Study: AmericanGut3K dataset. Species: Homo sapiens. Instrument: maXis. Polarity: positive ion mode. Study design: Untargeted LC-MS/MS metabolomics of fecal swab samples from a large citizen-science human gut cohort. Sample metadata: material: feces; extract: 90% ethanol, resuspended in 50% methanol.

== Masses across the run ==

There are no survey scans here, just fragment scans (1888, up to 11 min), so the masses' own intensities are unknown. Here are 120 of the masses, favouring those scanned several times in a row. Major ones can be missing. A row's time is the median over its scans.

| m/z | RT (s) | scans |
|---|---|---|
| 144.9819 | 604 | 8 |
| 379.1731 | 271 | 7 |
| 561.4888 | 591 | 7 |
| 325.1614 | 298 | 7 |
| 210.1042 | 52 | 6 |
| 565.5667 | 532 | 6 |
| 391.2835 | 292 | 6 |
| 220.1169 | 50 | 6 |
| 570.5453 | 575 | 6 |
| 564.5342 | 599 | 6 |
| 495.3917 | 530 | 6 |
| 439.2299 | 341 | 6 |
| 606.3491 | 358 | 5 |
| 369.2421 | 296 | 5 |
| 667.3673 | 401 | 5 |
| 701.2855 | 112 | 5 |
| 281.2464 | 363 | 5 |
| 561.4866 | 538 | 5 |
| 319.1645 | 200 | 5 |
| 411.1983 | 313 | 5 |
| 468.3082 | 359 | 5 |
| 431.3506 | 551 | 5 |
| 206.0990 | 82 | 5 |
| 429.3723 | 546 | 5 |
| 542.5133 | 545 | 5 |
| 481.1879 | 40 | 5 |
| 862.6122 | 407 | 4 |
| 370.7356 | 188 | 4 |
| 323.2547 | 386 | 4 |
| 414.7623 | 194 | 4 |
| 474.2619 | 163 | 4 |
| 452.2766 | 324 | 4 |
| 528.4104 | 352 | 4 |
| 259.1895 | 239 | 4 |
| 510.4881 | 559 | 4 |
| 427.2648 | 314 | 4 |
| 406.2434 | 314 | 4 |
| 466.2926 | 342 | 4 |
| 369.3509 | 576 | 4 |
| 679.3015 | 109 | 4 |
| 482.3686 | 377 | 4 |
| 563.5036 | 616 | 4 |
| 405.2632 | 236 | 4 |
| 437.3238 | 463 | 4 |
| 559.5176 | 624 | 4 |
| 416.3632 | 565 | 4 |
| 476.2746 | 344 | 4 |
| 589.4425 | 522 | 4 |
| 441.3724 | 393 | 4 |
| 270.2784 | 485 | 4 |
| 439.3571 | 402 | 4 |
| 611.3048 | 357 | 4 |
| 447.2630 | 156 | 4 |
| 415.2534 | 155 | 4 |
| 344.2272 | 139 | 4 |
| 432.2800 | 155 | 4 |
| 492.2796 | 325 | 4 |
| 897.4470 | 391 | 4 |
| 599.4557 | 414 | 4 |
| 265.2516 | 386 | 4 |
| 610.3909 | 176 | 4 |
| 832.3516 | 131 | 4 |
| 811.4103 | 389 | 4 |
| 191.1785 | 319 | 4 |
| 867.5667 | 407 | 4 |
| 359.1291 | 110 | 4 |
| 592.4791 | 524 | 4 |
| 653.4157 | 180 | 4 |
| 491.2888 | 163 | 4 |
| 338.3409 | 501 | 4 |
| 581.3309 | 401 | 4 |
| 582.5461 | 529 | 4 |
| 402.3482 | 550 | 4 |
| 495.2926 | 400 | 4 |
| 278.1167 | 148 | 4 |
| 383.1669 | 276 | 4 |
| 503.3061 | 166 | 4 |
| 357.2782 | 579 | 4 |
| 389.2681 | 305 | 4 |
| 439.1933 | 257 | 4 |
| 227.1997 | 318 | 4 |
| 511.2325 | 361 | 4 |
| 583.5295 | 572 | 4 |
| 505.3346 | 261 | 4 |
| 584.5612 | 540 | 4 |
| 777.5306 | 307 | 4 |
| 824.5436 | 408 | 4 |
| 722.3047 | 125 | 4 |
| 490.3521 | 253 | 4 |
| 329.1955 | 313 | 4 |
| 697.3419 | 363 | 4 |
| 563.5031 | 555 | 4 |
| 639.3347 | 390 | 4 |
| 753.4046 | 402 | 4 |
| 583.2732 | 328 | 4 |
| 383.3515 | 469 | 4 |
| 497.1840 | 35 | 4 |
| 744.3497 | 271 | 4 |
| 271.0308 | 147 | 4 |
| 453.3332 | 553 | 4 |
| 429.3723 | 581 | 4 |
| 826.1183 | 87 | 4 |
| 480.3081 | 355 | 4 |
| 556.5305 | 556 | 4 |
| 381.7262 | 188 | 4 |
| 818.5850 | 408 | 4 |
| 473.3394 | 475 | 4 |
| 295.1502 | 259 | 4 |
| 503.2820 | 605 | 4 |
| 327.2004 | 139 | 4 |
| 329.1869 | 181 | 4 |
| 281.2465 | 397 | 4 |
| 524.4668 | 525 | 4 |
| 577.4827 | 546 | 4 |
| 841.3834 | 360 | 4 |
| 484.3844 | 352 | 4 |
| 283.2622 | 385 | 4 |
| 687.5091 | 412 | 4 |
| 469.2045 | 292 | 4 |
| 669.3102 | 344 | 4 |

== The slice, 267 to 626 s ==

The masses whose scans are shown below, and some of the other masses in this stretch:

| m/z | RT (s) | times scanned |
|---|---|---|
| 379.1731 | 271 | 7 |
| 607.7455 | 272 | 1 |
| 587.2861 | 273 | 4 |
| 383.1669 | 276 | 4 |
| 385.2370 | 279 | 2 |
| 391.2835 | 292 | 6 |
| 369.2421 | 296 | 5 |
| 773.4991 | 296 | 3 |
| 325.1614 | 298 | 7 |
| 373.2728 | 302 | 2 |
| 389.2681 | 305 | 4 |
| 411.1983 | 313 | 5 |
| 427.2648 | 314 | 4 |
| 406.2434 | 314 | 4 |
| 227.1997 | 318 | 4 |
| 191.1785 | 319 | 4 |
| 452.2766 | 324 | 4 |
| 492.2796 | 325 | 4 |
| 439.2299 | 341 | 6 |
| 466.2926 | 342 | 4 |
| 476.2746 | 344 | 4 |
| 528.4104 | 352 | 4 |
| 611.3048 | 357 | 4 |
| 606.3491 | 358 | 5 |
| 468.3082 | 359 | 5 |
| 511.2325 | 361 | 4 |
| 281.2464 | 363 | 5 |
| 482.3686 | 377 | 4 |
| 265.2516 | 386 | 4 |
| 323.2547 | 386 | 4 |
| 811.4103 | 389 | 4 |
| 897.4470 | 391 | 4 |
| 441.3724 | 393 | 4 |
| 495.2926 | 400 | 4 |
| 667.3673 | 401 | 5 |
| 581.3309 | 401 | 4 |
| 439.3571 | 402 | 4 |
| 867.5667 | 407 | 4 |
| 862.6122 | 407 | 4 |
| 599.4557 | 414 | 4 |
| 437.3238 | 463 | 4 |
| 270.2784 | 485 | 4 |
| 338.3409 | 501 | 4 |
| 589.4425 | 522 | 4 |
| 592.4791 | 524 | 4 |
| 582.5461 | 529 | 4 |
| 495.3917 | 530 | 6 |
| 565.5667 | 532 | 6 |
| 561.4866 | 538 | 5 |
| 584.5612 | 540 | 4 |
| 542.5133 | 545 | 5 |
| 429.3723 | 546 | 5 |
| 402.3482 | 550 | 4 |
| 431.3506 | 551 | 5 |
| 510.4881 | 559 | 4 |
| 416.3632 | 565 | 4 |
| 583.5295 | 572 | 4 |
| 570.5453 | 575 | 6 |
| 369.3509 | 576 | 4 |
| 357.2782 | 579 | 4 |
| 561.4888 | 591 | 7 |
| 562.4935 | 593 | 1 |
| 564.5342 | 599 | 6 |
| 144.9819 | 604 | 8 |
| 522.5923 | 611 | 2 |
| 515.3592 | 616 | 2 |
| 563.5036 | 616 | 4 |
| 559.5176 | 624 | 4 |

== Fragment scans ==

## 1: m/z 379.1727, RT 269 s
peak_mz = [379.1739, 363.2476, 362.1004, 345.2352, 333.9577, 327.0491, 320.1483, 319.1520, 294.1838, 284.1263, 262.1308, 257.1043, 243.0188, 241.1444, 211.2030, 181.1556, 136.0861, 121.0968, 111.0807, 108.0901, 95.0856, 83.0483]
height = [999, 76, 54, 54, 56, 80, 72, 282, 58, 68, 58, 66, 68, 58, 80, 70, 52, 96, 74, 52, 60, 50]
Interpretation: Mass differences fit C2H4O2 to 319.1520. Ion formula probably C20H27O7+. This scan alone may not settle the call.

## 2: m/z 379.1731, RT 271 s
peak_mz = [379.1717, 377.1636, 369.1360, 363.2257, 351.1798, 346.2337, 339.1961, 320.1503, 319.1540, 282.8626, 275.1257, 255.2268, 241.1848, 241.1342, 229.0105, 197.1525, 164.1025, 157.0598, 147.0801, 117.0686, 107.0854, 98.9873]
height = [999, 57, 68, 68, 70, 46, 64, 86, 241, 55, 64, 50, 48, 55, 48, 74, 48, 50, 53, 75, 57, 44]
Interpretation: Composition C18H28NaO7+; not identified further. This scan alone may not settle the call.

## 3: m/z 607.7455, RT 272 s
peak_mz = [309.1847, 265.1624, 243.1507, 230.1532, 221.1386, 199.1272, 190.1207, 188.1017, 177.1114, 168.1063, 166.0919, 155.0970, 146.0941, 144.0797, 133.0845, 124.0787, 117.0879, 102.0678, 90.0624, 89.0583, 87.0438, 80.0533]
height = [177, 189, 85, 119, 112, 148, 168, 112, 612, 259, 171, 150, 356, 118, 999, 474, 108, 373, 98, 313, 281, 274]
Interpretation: Low-mass fragments fit 144.0797 C10H10N+, 87.0438 C4H7O2+. No confident formula. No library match.

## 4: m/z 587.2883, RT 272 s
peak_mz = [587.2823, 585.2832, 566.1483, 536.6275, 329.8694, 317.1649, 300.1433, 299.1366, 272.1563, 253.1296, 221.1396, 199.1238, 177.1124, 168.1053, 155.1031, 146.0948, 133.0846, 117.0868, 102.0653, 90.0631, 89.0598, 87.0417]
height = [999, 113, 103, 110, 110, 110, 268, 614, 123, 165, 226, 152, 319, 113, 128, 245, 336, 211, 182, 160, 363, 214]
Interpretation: Ion formula probably C33H39N4O6+. This scan alone may not settle the call.
Ranked candidates for C33H38N4O6 [M+H]+: CC=C1C(=Cc2[nH]c(C=c3[nH]c(=CC4=NC(=O)C(CC)=C4C)c(C)c3CCC(=O)O)c(CCC(=O)O)c2C)N=C(O)C1C 10% | none of these 90%

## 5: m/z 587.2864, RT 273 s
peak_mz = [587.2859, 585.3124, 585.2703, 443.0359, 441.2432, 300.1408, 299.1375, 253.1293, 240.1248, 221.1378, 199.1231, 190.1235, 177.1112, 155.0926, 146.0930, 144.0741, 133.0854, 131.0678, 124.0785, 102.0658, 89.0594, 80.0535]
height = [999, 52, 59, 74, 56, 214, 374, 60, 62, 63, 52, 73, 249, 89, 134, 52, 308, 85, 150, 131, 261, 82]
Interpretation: Fragments: 299.1375 C17H19N2O3+, 146.0930 C5H12N3O2+, 102.0658 C3H8N3O+. Ion C33H39N4O6+, likely [M+H]+ of C33H38N4O6; structure open. Class: Tetrapyrroles and derivatives.

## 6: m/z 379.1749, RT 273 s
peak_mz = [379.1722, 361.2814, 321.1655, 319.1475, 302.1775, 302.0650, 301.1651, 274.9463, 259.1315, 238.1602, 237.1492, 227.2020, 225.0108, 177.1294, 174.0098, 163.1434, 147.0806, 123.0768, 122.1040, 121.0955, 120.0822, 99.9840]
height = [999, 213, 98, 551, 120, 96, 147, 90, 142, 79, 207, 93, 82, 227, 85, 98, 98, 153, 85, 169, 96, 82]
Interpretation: Low-mass fragments fit 163.1434 C7H19N2O2+. No confident formula. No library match.

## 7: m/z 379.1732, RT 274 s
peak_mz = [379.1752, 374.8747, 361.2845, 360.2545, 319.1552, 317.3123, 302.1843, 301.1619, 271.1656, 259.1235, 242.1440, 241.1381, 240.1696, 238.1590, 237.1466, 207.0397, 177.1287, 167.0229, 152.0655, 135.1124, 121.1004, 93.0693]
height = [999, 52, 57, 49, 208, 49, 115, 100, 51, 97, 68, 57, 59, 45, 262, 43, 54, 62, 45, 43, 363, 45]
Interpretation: Low-mass fragments fit 135.1124 C5H15N2O2+, 121.1004 C9H13+, 93.0693 C7H9+. No confident formula. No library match.

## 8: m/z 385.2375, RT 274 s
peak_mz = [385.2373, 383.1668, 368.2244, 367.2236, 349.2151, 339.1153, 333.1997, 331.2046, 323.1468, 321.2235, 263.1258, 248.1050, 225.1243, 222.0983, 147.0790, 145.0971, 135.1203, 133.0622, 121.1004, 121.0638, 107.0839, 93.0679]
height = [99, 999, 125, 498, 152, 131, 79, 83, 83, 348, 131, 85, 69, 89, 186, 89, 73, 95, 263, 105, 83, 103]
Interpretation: Mass differences fit 2 H2O to 349.2151. Peaks explained: 367.2236 C24H31O3+, 349.2151 C24H29O2+, 121.1004 C9H13+. Composition C24H33O4+; not identified further.

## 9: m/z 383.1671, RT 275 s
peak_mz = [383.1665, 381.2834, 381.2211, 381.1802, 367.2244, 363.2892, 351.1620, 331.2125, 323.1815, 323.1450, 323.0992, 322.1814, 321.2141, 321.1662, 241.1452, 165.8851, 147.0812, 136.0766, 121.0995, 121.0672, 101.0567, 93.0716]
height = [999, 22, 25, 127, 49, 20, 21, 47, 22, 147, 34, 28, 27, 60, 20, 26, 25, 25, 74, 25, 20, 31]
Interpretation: Mass differences fit C2H4O2 to 323.1450. Peaks explained: 323.1450 C15H24NaO6+, 321.1662 C16H26NaO5+. Ion formula probably C17H28NaO8+.

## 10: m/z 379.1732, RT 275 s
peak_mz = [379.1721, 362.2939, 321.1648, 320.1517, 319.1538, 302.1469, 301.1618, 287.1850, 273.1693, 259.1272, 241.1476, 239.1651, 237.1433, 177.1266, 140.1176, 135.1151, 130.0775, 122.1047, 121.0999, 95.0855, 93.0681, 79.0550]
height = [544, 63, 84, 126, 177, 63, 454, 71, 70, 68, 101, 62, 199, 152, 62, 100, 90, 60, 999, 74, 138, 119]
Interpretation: Fragment formulas: 319.1538 C18H23O5+, 177.1266 C12H17O+, 121.0999 C9H13+, 79.0550 C6H7+. Ion C18H28NaO7+, likely [M+Na]+ of C18H28O7; structure open. Class: Carboxylic acids and derivatives.

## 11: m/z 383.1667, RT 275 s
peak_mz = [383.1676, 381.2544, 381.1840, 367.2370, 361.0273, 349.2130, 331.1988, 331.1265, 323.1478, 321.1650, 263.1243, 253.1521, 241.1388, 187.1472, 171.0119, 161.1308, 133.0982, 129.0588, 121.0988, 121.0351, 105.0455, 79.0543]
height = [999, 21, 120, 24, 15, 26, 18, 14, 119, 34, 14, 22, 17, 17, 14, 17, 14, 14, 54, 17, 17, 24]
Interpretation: Ion formula probably C17H28NaO8+. This scan alone may not settle the call.

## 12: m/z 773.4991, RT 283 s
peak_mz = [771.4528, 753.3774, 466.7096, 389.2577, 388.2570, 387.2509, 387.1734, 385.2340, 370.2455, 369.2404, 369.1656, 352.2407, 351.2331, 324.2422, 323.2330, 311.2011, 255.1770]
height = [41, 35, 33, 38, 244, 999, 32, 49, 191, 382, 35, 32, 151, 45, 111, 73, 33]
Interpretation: Assigned product ions: 387.2509 C24H35O4+, 369.2404 C24H33O3+. Composition C48H69O8+; not identified further. Class: Steroids and steroid derivatives.

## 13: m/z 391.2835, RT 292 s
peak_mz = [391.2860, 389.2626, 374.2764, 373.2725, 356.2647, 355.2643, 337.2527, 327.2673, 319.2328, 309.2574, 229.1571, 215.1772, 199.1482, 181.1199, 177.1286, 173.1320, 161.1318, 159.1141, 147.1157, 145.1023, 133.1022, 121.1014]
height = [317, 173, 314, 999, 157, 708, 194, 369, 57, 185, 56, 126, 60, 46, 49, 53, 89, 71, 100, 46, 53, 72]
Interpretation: The precursor loses H2O (water) to 373.2725, H4O2 (two waters) to 355.2643. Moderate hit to 12-Ketolithocholic acid, CC(CCC(=O)O)C1CCC2C3CCC4CC(O)CCC4(C)C3CC(=O)C12C; C24H38O4 as [M+H]+. The formula is firmer than the structure. The isomer 3a,7k-chenodeoxy-cholic-acid (CC(CCC(=O)O)C1CCC2C3C(=O)CC4CC(O)CCC4(C)C3CCC12C) fits about as well. Class: Lipids and lipid-like molecules > Steroids and steroid derivatives.

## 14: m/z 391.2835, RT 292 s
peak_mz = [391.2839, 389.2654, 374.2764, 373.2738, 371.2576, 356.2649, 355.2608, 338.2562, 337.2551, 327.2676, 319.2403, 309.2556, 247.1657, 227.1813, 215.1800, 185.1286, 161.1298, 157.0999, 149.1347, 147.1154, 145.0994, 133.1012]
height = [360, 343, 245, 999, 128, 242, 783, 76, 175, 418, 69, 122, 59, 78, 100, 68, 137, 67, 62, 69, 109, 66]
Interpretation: Assigned product ions: 373.2738 C24H37O3+, 355.2608 C24H35O2+, 327.2676 C23H35O+. Composition C24H39O4+; not identified further. Class: Steroids and steroid derivatives.

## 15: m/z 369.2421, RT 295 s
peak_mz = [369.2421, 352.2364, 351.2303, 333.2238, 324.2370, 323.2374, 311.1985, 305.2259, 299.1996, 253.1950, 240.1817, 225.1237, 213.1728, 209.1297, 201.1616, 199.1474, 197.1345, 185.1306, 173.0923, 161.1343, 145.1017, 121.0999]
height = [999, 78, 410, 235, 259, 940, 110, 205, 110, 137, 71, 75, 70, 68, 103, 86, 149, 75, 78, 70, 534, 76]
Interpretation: Fragments: 351.2303 C24H31O2+, 323.2374 C23H31O+, 305.2259 C23H29+, 145.1017 C11H13+. Composition C24H33O3+; not identified further. Class: Steroids and steroid derivatives.

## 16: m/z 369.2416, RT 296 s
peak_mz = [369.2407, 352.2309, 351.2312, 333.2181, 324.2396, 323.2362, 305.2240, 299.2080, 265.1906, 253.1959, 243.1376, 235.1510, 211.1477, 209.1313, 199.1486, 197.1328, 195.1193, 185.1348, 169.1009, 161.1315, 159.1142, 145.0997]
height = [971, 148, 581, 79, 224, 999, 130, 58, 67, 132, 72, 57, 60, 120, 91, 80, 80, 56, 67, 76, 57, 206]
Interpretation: Fragments: 351.2312 C24H31O2+, 323.2362 C23H31O+, 305.2240 C23H29+, 253.1959 C19H25+, 209.1313 C16H17+, 199.1486 C15H19+. Composition C24H33O3+; not identified further.

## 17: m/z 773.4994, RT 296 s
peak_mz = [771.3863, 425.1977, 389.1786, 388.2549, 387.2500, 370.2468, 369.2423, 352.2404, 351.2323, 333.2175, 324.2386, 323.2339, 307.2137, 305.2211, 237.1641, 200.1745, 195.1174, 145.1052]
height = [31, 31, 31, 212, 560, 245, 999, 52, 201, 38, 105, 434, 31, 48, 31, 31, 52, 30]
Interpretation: Peaks explained: 387.2500 C24H35O4+, 369.2423 C24H33O3+, 351.2323 C24H31O2+, 195.1174 C15H15+. Composition C48H69O8+; not identified further. Class: Steroids and steroid derivatives.

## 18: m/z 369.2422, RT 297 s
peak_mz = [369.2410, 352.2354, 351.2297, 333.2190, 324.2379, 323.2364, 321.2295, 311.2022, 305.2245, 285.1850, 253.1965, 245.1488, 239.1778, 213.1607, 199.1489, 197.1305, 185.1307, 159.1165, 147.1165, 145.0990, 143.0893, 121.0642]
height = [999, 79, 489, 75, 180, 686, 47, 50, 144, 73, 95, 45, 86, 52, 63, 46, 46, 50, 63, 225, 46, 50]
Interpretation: Fragments: 351.2297 C24H31O2+, 323.2364 C23H31O+, 305.2245 C23H29+, 239.1778 C18H23+. Composition C24H33O3+; not identified further. Class: Steroids and steroid derivatives.

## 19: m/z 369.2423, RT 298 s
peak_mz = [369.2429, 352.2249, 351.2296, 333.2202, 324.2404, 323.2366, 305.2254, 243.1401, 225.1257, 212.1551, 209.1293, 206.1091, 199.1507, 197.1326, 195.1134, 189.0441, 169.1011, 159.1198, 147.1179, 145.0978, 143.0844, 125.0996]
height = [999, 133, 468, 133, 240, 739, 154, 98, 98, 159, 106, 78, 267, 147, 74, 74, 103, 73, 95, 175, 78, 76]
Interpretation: Peaks explained: 351.2296 C24H31O2+, 323.2366 C23H31O+. Composition C24H33O3+; not identified further.

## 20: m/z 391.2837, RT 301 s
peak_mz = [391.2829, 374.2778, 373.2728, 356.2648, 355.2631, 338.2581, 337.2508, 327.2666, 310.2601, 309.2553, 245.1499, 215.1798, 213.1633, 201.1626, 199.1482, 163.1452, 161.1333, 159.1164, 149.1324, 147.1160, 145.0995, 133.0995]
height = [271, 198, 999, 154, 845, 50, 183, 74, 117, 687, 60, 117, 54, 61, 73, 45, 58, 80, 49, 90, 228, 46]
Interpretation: Losses: H2O (water) to 373.2728, H4O2 (two waters) to 355.2631. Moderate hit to 12-Ketolithocholic acid, CC(CCC(=O)O)C1CCC2C3CCC4CC(O)CCC4(C)C3CC(=O)C12C; C24H38O4 as [M+H]+. The formula is firmer than the structure. (Lipids and lipid-like molecules > Steroids and steroid derivatives)

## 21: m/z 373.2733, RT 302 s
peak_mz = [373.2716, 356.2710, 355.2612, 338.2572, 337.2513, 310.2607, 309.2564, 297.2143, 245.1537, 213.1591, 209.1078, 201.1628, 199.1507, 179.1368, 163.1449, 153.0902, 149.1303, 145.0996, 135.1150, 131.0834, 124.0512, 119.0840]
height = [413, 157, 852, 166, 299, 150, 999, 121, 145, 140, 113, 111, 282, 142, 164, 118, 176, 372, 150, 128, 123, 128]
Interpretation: Fragment formulas: 355.2612 C24H35O2+, 337.2513 C24H33O+, 309.2564 C23H33+, 245.1537 C16H21O2+. Composition C24H37O3+; not identified further. Class: Steroids and steroid derivatives.

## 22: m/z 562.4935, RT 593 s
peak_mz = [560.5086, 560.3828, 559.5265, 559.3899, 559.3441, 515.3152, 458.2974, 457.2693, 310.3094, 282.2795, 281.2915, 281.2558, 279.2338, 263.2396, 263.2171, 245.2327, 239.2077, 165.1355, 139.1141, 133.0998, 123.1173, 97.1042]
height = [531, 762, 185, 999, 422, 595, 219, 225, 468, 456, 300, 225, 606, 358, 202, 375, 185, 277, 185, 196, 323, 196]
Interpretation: Low-mass fragments fit 123.1173 C9H15+. No confident formula. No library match.

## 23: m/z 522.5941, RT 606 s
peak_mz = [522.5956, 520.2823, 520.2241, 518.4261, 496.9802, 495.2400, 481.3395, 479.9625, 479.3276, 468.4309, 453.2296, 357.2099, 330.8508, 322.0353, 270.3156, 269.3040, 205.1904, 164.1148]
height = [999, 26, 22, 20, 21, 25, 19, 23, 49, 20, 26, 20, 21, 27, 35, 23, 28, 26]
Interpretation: Ion formula probably C36H76N+. This scan alone may not settle the call.

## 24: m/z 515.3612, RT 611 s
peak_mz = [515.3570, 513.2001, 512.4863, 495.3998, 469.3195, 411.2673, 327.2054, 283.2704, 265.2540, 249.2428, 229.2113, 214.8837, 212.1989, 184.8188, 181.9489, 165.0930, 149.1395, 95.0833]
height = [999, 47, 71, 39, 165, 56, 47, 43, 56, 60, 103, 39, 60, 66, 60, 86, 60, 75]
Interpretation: Mass differences fit C2H6O to 469.3195. Low-mass fragments fit 149.1395 C5H17N4O+. No confident formula. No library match.

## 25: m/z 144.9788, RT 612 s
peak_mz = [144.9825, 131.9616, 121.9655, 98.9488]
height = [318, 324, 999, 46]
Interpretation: Reads as inorganic or metal-containing ion. This scan alone may not settle the call.

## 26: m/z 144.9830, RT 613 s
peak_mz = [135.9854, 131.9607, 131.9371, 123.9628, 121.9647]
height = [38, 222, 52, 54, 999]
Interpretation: Ion formula probably C5H2N2NaS+. This scan alone may not settle the call. Some main peaks are unassigned, so the spectrum may be mixed.

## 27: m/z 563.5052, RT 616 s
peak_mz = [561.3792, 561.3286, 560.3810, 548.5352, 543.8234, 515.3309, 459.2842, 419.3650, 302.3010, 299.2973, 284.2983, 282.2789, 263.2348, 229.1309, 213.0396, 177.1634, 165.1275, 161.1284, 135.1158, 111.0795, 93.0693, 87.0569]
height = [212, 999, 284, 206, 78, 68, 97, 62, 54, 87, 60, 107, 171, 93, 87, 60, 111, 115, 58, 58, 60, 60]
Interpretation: Ion formula probably C36H67O4+. This scan alone may not settle the call. Some main peaks are unassigned, so the spectrum may be mixed.

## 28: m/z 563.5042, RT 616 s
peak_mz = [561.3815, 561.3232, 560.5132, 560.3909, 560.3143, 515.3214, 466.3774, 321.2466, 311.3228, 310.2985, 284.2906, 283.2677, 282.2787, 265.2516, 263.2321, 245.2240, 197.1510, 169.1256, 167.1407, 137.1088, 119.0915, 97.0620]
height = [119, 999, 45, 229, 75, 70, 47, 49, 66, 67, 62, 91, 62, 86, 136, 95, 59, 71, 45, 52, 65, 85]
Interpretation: Ion formula probably C36H67O4+. Some main peaks are unassigned, so the spectrum may be mixed.

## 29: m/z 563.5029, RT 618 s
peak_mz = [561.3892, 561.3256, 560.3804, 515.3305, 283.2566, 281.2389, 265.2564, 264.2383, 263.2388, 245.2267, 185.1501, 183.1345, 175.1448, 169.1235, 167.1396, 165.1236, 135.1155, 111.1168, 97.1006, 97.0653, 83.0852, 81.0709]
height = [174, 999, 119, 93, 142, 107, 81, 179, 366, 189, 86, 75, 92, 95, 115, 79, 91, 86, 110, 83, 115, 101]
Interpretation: Fragments: 245.2267 C18H29+, 135.1155 C10H15+, 97.1006 C7H13+, 83.0852 C6H11+. Ion formula probably C36H67O4+. Some main peaks are unassigned, so the spectrum may be mixed.

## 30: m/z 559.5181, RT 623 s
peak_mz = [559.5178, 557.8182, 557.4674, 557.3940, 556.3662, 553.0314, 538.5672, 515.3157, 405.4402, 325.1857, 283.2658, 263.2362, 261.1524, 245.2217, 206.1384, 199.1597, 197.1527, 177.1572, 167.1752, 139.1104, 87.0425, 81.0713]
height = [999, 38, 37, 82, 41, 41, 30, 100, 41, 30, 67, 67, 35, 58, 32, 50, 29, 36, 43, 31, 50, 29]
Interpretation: Ion formula probably C34H68N2NaO2+. Another ion of the same compound would help confirm this.

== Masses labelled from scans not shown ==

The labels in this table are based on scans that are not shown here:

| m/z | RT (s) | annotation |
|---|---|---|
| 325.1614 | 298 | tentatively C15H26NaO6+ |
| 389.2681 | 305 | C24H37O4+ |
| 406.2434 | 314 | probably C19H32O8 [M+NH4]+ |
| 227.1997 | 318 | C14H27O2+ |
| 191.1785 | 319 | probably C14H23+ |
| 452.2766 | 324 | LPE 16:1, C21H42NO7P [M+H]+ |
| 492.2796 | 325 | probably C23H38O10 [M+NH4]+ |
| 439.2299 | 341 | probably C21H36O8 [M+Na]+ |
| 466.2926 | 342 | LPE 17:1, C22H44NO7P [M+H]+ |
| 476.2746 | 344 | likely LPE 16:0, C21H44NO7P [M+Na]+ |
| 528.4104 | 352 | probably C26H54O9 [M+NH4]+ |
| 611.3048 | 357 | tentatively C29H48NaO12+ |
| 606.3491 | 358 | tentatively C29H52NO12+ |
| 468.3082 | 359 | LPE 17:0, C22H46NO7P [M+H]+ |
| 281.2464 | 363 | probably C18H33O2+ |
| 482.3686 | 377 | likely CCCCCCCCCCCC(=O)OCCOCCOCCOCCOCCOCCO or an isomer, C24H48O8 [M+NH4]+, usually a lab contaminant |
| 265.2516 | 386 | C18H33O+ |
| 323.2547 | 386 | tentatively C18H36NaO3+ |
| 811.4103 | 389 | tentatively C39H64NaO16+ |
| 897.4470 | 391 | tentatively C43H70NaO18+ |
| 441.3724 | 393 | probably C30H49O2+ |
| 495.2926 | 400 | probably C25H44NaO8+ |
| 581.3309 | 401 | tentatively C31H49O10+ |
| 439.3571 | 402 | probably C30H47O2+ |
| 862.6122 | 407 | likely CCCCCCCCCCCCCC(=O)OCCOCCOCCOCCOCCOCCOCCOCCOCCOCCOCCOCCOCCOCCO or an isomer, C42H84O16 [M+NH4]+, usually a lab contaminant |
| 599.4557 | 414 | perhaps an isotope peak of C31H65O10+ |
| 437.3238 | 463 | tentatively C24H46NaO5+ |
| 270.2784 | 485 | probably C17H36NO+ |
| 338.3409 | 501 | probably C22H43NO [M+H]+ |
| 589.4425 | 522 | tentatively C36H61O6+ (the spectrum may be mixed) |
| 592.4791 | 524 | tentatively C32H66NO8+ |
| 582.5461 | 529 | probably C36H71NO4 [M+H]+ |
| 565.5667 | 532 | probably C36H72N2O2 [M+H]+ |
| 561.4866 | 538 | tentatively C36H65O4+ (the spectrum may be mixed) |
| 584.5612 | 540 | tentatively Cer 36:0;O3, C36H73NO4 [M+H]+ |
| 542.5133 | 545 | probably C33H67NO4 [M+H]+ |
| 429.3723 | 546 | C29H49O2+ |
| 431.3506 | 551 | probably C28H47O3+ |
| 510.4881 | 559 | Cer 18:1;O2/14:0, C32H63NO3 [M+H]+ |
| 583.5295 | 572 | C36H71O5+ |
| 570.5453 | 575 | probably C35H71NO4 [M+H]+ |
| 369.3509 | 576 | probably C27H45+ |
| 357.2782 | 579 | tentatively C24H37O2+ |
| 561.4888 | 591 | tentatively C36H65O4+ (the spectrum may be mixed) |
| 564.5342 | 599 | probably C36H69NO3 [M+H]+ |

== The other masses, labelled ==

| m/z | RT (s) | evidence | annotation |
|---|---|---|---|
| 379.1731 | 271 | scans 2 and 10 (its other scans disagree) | probably C18H28O7 [M+Na]+ |
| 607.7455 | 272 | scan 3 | not assigned |
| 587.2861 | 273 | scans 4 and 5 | probably C33H38N4O6 [M+H]+ |
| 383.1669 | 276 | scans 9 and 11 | tentatively C17H28NaO8+ |
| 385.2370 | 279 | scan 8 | probably C24H33O4+ |
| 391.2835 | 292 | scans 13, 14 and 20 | tentatively 12-Ketolithocholic acid or an isomer, C24H38O4 [M+H]+ |
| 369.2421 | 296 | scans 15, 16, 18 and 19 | C24H33O3+ |
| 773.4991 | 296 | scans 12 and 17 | C48H69O8+ |
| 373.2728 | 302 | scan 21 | C24H37O3+ |
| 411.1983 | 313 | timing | probably [M+Na]+ of the molecule that gives 406.2434 (C19H32O8) |
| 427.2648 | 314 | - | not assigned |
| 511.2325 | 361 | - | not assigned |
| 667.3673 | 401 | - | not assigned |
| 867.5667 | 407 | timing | probably [M+Na]+ of the molecule that gives 862.6122 (C42H84O16), usually a lab contaminant |
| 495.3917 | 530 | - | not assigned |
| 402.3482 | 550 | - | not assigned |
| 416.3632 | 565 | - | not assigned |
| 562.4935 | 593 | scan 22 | not assigned |
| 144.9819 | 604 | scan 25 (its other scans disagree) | probably an inorganic or metal-containing ion |
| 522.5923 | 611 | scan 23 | tentatively C36H76N+ |
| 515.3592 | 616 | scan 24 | not assigned |
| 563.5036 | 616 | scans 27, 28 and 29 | tentatively C36H67O4+ (the spectrum may be mixed) |
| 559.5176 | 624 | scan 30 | tentatively C34H68N2NaO2+ |

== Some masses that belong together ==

- At 314 s, 2 masses probably come from one molecule, C19H32O8: 406.2434 [M+NH4]+ and 411.1983 [M+Na]+.
- At 407 s, 2 masses probably come from one molecule, likely CCCCCCCCCCCCCC(=O)OCCOCCOCCOCCOCCOCCOCCOCCOCCOCCOCCOCCOCCOCCO or an isomer (C42H84O16), usually a lab contaminant: 862.6122 [M+NH4]+ and 867.5667 [M+Na]+.